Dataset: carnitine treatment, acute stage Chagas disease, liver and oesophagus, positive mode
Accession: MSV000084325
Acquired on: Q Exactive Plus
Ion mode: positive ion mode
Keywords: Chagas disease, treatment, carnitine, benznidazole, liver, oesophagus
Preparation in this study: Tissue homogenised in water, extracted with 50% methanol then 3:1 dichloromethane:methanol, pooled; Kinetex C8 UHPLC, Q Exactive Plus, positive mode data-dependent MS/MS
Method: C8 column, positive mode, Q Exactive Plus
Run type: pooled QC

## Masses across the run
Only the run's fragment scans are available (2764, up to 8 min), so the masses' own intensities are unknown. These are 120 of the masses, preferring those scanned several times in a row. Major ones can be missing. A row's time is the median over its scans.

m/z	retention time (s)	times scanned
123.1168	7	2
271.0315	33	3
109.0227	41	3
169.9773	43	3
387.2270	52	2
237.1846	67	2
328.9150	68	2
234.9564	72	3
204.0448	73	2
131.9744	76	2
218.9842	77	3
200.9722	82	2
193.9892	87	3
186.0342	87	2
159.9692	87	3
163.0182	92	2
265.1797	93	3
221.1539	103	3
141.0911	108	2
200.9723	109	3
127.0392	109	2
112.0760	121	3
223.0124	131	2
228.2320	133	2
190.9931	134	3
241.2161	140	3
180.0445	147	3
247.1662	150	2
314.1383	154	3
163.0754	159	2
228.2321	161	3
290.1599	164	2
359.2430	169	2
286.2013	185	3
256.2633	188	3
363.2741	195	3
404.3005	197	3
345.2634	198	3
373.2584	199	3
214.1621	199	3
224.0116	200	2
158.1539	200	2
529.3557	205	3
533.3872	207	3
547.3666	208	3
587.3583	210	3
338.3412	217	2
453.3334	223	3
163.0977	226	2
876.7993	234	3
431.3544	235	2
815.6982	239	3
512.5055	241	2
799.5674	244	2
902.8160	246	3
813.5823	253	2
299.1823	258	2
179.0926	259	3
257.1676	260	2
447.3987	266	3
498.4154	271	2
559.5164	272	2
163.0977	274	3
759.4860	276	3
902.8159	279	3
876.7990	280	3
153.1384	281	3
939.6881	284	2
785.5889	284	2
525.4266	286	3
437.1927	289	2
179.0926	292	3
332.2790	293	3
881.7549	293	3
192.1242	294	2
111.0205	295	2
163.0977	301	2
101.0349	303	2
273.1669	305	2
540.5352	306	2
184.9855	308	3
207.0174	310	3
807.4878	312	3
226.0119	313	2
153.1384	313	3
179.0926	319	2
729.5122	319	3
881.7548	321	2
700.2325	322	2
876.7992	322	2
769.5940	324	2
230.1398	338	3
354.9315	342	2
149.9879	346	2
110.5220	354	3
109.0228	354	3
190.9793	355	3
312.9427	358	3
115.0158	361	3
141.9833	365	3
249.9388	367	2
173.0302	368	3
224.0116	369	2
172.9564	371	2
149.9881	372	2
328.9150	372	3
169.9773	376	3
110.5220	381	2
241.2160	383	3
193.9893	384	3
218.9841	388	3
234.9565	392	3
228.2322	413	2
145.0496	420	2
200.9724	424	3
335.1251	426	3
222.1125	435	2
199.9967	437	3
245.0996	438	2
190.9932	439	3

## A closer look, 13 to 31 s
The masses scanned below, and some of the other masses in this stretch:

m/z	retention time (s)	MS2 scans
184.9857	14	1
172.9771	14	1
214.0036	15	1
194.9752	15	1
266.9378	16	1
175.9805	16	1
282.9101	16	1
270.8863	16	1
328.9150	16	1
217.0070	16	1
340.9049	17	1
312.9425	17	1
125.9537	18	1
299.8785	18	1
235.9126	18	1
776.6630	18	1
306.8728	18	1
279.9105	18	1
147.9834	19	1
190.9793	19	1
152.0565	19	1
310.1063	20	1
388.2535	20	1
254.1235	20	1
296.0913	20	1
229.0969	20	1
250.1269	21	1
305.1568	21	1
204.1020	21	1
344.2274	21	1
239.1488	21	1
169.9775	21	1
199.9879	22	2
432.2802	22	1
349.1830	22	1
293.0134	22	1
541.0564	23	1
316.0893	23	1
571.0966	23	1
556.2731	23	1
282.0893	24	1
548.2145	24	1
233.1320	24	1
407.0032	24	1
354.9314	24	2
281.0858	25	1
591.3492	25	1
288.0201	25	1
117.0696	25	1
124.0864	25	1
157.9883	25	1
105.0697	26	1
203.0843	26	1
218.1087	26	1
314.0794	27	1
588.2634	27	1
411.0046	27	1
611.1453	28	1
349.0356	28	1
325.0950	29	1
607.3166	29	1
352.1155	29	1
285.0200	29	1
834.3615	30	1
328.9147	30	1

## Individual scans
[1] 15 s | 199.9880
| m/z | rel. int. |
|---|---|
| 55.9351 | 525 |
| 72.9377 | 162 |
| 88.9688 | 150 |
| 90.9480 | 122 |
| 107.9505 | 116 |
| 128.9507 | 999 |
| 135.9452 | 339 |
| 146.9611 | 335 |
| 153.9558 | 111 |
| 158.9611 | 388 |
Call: Likely inorganic or metal-containing ion. (p = 0.80)

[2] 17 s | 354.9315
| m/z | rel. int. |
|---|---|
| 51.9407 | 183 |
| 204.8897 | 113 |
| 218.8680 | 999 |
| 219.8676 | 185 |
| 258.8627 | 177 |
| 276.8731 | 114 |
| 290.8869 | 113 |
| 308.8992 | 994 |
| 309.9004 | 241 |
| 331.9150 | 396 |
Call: Likely inorganic or metal-containing ion. (p = 0.80)

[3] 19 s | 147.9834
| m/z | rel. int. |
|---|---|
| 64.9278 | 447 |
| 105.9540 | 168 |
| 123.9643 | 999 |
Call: Likely inorganic or metal-containing ion. (p = 0.80)

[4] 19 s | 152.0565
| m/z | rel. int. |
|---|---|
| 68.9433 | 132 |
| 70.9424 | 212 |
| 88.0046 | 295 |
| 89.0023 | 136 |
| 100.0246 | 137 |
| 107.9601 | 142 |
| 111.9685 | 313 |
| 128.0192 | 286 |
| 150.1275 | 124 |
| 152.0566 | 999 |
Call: Best ion formula, uncertain: C5H6N5O+. Much of the strong signal is not assigned to this ion.

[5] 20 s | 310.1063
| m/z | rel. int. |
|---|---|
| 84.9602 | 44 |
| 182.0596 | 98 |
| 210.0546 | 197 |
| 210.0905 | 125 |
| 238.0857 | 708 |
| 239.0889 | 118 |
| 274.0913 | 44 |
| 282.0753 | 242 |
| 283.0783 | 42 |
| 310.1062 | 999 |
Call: Best ion formula, uncertain: C18H16NO4+. (p = 0.58).
Assigned peaks:
  310.1062 = C18H16NO4+ (precursor)
  282.0753 = C16H12NO4+ (loss of C2H4)
  238.0857 = C15H12NO2+ (loss of C3H4O2)
  210.0905 = C14H12NO+ (loss of C4H4O3)
  210.0546 = C13H8NO2+ (loss of C5H8O2)
  182.0596 = C12H8NO+ (loss of C6H8O3)

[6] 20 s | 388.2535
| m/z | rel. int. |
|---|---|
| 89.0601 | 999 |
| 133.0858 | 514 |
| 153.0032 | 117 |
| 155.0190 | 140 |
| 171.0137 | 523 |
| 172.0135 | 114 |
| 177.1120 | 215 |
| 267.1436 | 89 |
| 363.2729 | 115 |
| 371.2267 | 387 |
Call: [M+NH4]+ of C16H34O9, probably Octaethylene glycol, OCCOCCOCCOCCOCCOCCOCCOCCO. (p = 0.83).
Ranked candidates for C16H34O9 [M+NH4]+:
  0.83 Octaethylene glycol, OCCOCCOCCOCCOCCOCCOCCOCCO
  0.17 not listed
Assigned peaks:
  371.2267 = C16H35O9+ (loss of NH3)
  177.1120 = C8H17O4+ (*CCOCCOCCOCCO)
  133.0858 = C6H13O3+ (*CCOCCOCCO)
  89.0601 = C4H9O2+ (*CCOCCO)

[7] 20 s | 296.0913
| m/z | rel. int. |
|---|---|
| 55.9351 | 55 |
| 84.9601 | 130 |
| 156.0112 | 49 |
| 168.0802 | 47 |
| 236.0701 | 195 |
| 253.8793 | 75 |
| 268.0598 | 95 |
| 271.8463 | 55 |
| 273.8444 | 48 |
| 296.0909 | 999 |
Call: Best ion formula, uncertain: C17H14NO4+.

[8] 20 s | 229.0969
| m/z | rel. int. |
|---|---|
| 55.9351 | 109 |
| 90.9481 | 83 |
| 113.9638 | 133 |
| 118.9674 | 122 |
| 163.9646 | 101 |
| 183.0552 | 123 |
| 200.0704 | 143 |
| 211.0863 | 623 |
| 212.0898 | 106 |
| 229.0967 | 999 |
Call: Likely formula C13H12N2O2 ([M+H]+, ion C13H13N2O2+). (p = 0.78).
Ranked candidates for C13H12N2O2 [M+H]+:
  0.14 1-hydroxy-2-phenyl-1,5,6,7-tetrahydro-4H-benzimidazol-4-one, O=C1CCCc2c1nc(-c1ccccc1)n2O
  0.86 not listed
Assigned peaks:
  229.0967 = C13H13N2O2+ (precursor)
  211.0863 = C13H11N2O+ (loss of H2O)
  200.0704 = C12H10NO2+ (loss of CH3N)
  183.0552 = C11H7N2O+ (loss of C2H6O)

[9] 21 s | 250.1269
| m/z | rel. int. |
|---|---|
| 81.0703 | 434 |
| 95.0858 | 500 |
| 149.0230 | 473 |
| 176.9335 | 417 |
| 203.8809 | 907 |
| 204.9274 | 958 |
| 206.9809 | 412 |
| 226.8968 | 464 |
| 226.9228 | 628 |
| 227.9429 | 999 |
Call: Ion formula C10H20NO6+; adduct and structure open. This scan alone may not settle the call. Much of the strong signal is not assigned to this ion.

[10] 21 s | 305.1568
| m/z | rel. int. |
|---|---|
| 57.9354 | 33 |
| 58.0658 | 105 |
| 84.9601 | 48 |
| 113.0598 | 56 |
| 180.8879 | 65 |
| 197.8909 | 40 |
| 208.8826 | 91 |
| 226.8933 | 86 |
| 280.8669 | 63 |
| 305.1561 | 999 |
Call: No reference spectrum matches. Formula: undetermined. Low-mass fragments fit 113.0598 C6H9O2+, 58.0658 C3H8N+.

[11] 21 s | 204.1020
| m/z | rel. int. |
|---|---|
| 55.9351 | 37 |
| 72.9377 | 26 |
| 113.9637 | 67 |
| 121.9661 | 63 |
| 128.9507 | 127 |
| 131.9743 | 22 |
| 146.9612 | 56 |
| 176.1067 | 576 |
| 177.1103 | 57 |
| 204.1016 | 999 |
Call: Best ion formula, uncertain: C12H14NO2+. (p = 0.88).
Assigned peaks:
  204.1016 = C12H14NO2+ (precursor)
  176.1067 = C11H14NO+ (loss of CO)

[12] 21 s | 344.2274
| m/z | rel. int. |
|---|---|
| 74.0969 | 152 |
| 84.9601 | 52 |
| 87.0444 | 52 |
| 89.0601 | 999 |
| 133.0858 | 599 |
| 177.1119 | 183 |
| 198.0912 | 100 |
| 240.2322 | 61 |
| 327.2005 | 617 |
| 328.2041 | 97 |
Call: heptaethylene glycol, OCCOCCOCCOCCOCCOCCOCCO or a close isomer (C14H30O8, [M+NH4]+). (p = 0.95). Likely class: Organooxygen compounds.
Ranked candidates for C14H30O8 [M+NH4]+:
  0.46 heptaethylene glycol, OCCOCCOCCOCCOCCOCCOCCO
  0.54 not listed
Assigned peaks:
  327.2005 = C14H31O8+ (loss of NH3)
  177.1119 = C8H17O4+
  133.0858 = C6H13O3+
  89.0601 = C4H9O2+
  87.0444 = C4H7O2+

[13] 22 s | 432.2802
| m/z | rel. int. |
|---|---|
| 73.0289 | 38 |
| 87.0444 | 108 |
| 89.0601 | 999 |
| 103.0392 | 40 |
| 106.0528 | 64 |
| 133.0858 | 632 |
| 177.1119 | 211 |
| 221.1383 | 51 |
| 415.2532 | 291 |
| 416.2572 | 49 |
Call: [M+NH4]+ of C18H38O10, probably Nonaethylene glycol, OCCOCCOCCOCCOCCOCCOCCOCCOCCO. (p = 0.86). Likely class: Organooxygen compounds.
Ranked candidates for C18H38O10 [M+NH4]+:
  0.86 Nonaethylene glycol, OCCOCCOCCOCCOCCOCCOCCOCCOCCO
  0.14 not listed
Assigned peaks:
  415.2532 = C18H39O10+ (loss of NH3)
  221.1383 = C10H21O5+ (*CCOCCOCCOCCOCCO)
  177.1119 = C8H17O4+ (*CCOCCOCCOCCO)
  133.0858 = C6H13O3+ (*CCOCCOCCO)
  89.0601 = C4H9O2+ (*CCOCCO)
  87.0444 = C4H7O2+

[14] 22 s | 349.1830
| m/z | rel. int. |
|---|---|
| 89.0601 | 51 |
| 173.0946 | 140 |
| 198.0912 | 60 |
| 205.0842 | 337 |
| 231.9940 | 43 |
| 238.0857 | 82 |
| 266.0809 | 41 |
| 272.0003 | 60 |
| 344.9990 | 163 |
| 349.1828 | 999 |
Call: Comes out with scan 12, and the two masses fit one molecule, C14H30O8, as [M+NH4]+ there and [M+Na]+ here. That would make the ion C14H30NaO8+.

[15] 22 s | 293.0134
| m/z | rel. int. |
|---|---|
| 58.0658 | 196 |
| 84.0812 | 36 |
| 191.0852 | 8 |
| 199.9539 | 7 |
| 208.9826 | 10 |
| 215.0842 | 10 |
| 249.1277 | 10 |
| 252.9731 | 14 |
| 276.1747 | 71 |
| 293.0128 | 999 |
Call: [M+Na]+ of C9H10N4O2S2, probably sulfamethizole, Cc1nnc(NS(=O)(=O)c2ccc(N)cc2)s1. (p = 0.87). Likely class: Benzene and substituted derivatives. This ion alone may not settle the call.
Assigned peaks:
  293.0128 = C9H10N4NaO2S2+ (precursor)
  58.0658 = C3H8N+

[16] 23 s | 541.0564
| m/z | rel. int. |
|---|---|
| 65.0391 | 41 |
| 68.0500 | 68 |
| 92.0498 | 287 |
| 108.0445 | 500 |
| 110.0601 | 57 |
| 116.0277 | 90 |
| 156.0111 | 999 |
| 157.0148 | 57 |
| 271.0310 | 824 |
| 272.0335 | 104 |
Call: Elutes with scan 15, and the two masses fit one molecule, C9H10N4O2S2, as [M+Na]+ there and [2M+H]+ here. Without that clue: Possibly a dimer of the ion at 271.0310. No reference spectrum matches. Formula: undetermined. Low-mass fragments fit 110.0601 C6H8NO+, 108.0445 C6H6NO+, 92.0498 C6H6N+, 68.0500 C4H6N+.

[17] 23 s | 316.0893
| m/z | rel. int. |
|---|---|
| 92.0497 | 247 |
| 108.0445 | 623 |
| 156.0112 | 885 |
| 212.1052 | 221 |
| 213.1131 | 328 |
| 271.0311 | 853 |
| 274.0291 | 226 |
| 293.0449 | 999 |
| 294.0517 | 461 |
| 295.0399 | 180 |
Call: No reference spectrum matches. Formula: undetermined. Losses from the precursor: C2H7N to 271.0311. Low-mass fragments fit 108.0445 C6H6NO+, 92.0497 C6H6N+.

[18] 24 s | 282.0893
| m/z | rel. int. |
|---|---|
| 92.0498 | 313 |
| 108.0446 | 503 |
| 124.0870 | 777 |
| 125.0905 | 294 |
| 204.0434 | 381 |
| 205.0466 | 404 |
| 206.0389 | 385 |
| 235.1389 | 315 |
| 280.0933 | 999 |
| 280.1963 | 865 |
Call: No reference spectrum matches. Formula: undetermined. Losses from the precursor: C6H6 to 204.0434. Low-mass fragments fit 124.0870 C6H10N3+, 108.0446 C6H6NO+, 92.0498 C6H6N+.

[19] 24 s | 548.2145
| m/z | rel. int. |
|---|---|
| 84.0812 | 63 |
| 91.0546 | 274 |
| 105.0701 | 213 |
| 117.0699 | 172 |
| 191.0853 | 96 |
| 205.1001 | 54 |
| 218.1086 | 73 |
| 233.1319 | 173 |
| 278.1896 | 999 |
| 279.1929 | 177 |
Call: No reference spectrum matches. Formula: undetermined. Low-mass fragments fit 117.0699 C9H9+, 105.0701 C8H9+, 91.0546 C7H7+, 84.0812 C5H10N+. Commonly read as 91.0546 (benzyl or tropylium), though other structures fit.

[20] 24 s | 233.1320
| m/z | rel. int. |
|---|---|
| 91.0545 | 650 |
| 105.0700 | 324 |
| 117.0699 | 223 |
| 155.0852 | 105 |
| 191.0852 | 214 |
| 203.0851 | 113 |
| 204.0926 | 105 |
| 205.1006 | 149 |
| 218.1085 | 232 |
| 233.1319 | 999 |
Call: Ion formula C18H17+; adduct and structure open. (p = 1.00).
Assigned peaks:
  233.1319 = C18H17+ (precursor)
  218.1085 = C17H14+•
  205.1006 = C16H13+ (loss of C2H4)
  204.0926 = C16H12+•
  203.0851 = C16H11+ (loss of C2H6)
  191.0852 = C15H11+ (loss of C3H6)
  155.0852 = C12H11+ (loss of C6H6)
  117.0699 = C9H9+ (loss of C9H8)
  105.0700 = C8H9+ (loss of C10H8)
  91.0545 = C7H7+ (loss of C11H10)

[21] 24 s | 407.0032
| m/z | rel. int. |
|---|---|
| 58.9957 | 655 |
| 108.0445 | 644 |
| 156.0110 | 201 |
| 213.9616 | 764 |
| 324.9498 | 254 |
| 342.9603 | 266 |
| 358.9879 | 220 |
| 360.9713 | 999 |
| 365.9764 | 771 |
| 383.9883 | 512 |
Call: Likely inorganic or metal-containing ion. (p = 0.80)

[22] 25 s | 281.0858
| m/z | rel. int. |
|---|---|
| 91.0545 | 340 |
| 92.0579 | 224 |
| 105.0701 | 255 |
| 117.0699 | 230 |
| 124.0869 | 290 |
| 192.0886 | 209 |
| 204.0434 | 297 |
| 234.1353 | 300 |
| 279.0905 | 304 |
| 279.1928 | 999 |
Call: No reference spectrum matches. Formula: undetermined. Low-mass fragments fit 124.0869 C6H10N3+, 117.0699 C9H9+, 105.0701 C8H9+, 91.0545 C7H7+. Commonly read as 91.0545 (benzyl or tropylium), though other structures fit.

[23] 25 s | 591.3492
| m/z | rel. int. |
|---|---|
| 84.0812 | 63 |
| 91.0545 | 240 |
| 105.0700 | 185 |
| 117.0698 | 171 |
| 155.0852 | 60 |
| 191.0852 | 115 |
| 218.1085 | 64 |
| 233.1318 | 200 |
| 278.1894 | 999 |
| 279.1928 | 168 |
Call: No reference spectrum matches. Formula candidates: C28H51N2O11+ 0.09. Low-mass fragments fit 155.0852 C12H11+, 117.0698 C9H9+, 105.0700 C8H9+, 91.0545 C7H7+, 84.0812 C5H10N+. Commonly read as 91.0545 (benzyl or tropylium), though other structures fit.

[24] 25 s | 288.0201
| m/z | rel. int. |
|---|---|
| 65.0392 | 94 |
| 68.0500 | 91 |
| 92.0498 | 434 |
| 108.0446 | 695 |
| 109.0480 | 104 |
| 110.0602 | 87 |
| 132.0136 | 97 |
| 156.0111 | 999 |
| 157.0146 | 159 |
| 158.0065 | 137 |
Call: Tentatively Cc1onc(NS(=O)(=O)c2ccc(N)cc2)c1Cl or a related isomer (C10H10ClN3O3S, [M+H]+). (p = 0.52).
Ranked candidates for C10H10ClN3O3S [M+H]+:
  0.39 Cc1onc(NS(=O)(=O)c2ccc(N)cc2)c1Cl
  0.61 not listed
Assigned peaks:
  156.0111 = C6H6NO2S+ (loss of C4H5ClN2O)
  110.0602 = C6H8NO+ (loss of C4H3ClN2O2S)
  108.0446 = C6H6NO+ (loss of C4H5ClN2O2S)
  92.0498 = C6H6N+ (loss of C4H5ClN2O3S)
  68.0500 = C4H6N+
  65.0392 = C5H5+

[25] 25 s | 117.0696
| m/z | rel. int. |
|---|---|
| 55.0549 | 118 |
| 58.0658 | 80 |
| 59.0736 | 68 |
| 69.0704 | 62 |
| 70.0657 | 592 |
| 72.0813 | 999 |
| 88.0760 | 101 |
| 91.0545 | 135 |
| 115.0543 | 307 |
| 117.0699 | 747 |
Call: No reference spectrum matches. Formula: undetermined. Low-mass fragments fit 115.0543 C9H7+, 91.0545 C7H7+, 69.0704 C5H9+, 55.0549 C4H7+.

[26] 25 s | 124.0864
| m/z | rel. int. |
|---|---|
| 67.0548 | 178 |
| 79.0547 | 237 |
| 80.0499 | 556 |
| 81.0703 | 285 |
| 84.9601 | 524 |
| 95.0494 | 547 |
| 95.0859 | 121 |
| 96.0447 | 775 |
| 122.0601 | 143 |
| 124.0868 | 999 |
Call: Likely formula C6H9N3 ([M+H]+, ion C6H10N3+).

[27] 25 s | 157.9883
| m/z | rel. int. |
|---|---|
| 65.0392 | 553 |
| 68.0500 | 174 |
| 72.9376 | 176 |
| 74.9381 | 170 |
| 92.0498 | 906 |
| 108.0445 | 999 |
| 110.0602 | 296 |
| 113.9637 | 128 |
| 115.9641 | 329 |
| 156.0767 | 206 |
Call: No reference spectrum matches. Formula: undetermined.

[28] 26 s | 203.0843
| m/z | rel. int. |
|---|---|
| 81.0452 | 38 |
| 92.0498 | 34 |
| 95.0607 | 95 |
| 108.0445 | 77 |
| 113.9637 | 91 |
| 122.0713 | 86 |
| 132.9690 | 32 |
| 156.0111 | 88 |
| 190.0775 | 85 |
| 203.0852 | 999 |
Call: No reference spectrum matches. Formula candidates: C8H15N2O2S+ 0.10. Low-mass fragments fit 95.0607 C5H7N2+, 81.0452 C4H5N2+.

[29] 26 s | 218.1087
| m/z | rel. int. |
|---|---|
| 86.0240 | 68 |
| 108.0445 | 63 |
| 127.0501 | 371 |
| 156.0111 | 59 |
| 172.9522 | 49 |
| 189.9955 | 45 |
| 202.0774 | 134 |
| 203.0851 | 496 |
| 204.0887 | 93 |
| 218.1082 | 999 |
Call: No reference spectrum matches. Formula: undetermined.

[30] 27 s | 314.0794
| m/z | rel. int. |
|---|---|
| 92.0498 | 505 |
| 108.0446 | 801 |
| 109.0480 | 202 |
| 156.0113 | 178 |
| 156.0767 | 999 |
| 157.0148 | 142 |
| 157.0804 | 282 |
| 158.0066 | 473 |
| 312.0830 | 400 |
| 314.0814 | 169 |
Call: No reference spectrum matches. Formula: undetermined. Low-mass fragments fit 156.0767 C6H10N3O2+, 108.0446 C6H6NO+, 92.0498 C6H6N+.

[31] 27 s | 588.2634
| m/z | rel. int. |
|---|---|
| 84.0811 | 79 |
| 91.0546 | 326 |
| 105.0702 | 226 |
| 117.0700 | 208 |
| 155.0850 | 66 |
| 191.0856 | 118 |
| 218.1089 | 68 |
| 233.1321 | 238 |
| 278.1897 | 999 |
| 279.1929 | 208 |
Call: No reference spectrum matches. Formula: undetermined. Low-mass fragments fit 155.0850 C12H11+, 117.0700 C9H9+, 105.0702 C8H9+, 91.0546 C7H7+, 84.0811 C5H10N+. Commonly read as 91.0546 (benzyl or tropylium), though other structures fit.

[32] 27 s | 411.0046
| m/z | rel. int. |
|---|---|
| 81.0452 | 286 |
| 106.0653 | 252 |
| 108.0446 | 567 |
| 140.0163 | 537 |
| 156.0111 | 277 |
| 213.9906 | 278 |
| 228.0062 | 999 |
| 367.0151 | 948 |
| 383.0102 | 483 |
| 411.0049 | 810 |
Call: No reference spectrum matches. Formula candidates: C16H12ClN2O7S+ 0.30. Losses from the precursor: CO to 383.0102, CO2 to 367.0151. Low-mass fragments fit 108.0446 C6H6NO+, 106.0653 C7H8N+, 81.0452 C4H5N2+.

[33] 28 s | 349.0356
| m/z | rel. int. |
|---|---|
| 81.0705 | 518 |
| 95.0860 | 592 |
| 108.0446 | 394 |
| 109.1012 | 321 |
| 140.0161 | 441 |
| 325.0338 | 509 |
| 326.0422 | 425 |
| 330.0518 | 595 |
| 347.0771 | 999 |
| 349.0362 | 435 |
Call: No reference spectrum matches. Formula: undetermined. Low-mass fragments fit 109.1012 C8H13+, 108.0446 C6H6NO+, 95.0860 C7H11+, 81.0705 C6H9+.

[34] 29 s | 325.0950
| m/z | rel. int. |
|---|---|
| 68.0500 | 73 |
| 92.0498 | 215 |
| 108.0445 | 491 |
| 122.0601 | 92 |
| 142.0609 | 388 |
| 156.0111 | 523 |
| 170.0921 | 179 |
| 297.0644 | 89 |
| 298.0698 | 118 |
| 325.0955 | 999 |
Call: Likely formula C13H16N4O4S ([M+H]+, ion C13H17N4O4S+). (p = 0.95). Likely class: Benzene and substituted derivatives.
Ranked candidates for C13H16N4O4S [M+H]+:
  0.09 CCOc1nc(NS(=O)(=O)c2ccc(N)cc2)cc(OC)n1 (in silico)
  0.05 CCOc1cc(NS(=O)(=O)c2ccc(N)cc2)nc(OC)n1 (in silico)
  0.03 CCOc1cc(OC)nc(NS(=O)(=O)c2ccc(N)cc2)n1 (in silico)
  0.83 not listed
Assigned peaks:
  325.0955 = C13H17N4O4S+ (precursor)
  297.0644 = C11H13N4O4S+ (loss of C2H4)
  170.0921 = C7H12N3O2+ (loss of C6H5NO2S)
  156.0111 = C6H6NO2S+ (loss of C7H11N3O2)
  142.0609 = C5H8N3O2+ (loss of C8H9NO2S)
  122.0601 = C7H8NO+
  108.0445 = C6H6NO+
  92.0498 = C6H6N+
  68.0500 = C4H6N+

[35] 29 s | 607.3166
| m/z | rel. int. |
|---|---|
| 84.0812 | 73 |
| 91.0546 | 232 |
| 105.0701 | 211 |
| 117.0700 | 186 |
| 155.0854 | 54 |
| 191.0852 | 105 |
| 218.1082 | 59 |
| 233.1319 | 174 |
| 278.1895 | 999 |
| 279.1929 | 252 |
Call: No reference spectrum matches. Formula: undetermined. Low-mass fragments fit 155.0854 C12H11+, 117.0700 C9H9+, 105.0701 C8H9+, 91.0546 C7H7+, 84.0812 C5H10N+. Commonly read as 91.0546 (benzyl or tropylium), though other structures fit.

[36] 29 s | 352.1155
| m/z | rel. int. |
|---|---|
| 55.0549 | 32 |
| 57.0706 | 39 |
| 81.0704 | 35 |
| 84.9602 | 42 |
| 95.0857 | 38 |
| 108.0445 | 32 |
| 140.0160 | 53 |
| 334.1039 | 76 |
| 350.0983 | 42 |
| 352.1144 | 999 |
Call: Best ion formula, uncertain: C18H19NNaO5+. (p = 0.59).
Assigned peaks:
  352.1144 = C18H19NNaO5+ (precursor)
  334.1039 = C18H17NNaO4+ (loss of H2O)
  108.0445 = C6H6NO+
  95.0857 = C7H11+
  81.0704 = C6H9+
  57.0706 = C4H9+
  55.0549 = C4H7+

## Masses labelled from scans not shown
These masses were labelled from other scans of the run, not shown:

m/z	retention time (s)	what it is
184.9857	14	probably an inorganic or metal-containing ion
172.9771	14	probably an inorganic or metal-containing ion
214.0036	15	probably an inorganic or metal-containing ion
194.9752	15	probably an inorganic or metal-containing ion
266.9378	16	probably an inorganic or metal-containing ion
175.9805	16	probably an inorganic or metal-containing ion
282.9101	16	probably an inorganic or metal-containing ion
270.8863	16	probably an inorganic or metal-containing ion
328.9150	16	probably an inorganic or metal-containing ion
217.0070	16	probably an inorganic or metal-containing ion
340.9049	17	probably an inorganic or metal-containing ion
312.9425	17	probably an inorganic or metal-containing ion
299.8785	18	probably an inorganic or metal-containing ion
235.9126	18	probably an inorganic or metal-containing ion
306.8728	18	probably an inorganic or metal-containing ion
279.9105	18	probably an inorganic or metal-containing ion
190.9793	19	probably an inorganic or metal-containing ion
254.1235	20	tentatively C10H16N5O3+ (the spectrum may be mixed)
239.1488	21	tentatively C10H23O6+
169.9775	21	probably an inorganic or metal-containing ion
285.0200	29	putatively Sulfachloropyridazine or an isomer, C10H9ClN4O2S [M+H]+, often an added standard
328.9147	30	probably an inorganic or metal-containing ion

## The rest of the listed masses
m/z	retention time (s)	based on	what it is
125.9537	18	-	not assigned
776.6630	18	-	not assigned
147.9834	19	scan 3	probably an inorganic or metal-containing ion
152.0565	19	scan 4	tentatively C5H6N5O+ (the spectrum may be mixed)
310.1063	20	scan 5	tentatively C18H16NO4+
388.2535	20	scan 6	likely Octaethylene glycol, C16H34O9 [M+NH4]+, usually a lab contaminant
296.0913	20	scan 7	tentatively C17H14NO4+
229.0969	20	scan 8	probably C13H12N2O2 [M+H]+
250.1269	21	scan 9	probably C10H20NO6+ (the spectrum may be mixed)
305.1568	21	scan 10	not assigned
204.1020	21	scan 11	tentatively C12H14NO2+
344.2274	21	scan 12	heptaethylene glycol or an isomer, C14H30O8 [M+NH4]+, usually a lab contaminant
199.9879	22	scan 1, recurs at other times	probably an inorganic or metal-containing ion (perhaps background, or a peak's tail)
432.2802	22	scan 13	likely Nonaethylene glycol, C18H38O10 [M+NH4]+, usually a lab contaminant
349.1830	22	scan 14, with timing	probably [M+Na]+ of the molecule that gives 344.2274 (heptaethylene glycol or an isomer), usually a lab contaminant
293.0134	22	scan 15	likely sulfamethizole, C9H10N4O2S2 [M+Na]+, often an added standard
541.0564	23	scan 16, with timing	probably [2M+H]+ of the molecule that gives 293.0134 (likely sulfamethizole), often an added standard
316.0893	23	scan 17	not assigned
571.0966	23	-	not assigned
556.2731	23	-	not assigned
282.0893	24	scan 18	not assigned
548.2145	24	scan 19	not assigned
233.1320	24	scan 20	C18H17+
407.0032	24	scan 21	probably an inorganic or metal-containing ion
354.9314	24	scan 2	probably an inorganic or metal-containing ion
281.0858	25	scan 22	not assigned
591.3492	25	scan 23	not assigned
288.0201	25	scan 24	tentatively Cc1onc(NS(=O)(=O)c2ccc(N)cc2)c1Cl or an isomer, C10H10ClN3O3S [M+H]+, often an added standard
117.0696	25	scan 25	not assigned
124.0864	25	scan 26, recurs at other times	probably C6H9N3 [M+H]+ (perhaps background, or a peak's tail)
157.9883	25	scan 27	not assigned
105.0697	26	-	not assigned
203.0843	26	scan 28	not assigned
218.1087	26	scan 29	not assigned
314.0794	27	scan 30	not assigned
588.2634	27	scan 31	not assigned
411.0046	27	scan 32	not assigned
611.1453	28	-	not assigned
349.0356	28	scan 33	not assigned
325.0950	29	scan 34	probably C13H16N4O4S [M+H]+
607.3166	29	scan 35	not assigned
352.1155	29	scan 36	tentatively C18H19NNaO5+
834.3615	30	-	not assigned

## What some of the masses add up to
- At 21 s, 2 masses probably come from one molecule, heptaethylene glycol or an isomer (C14H30O8), usually a lab contaminant: 344.2274 [M+NH4]+ and 349.1830 [M+Na]+.
- At 22 s, 2 masses probably come from one molecule, likely sulfamethizole (C9H10N4O2S2), often an added standard: 293.0134 [M+Na]+ and 541.0564 [2M+H]+.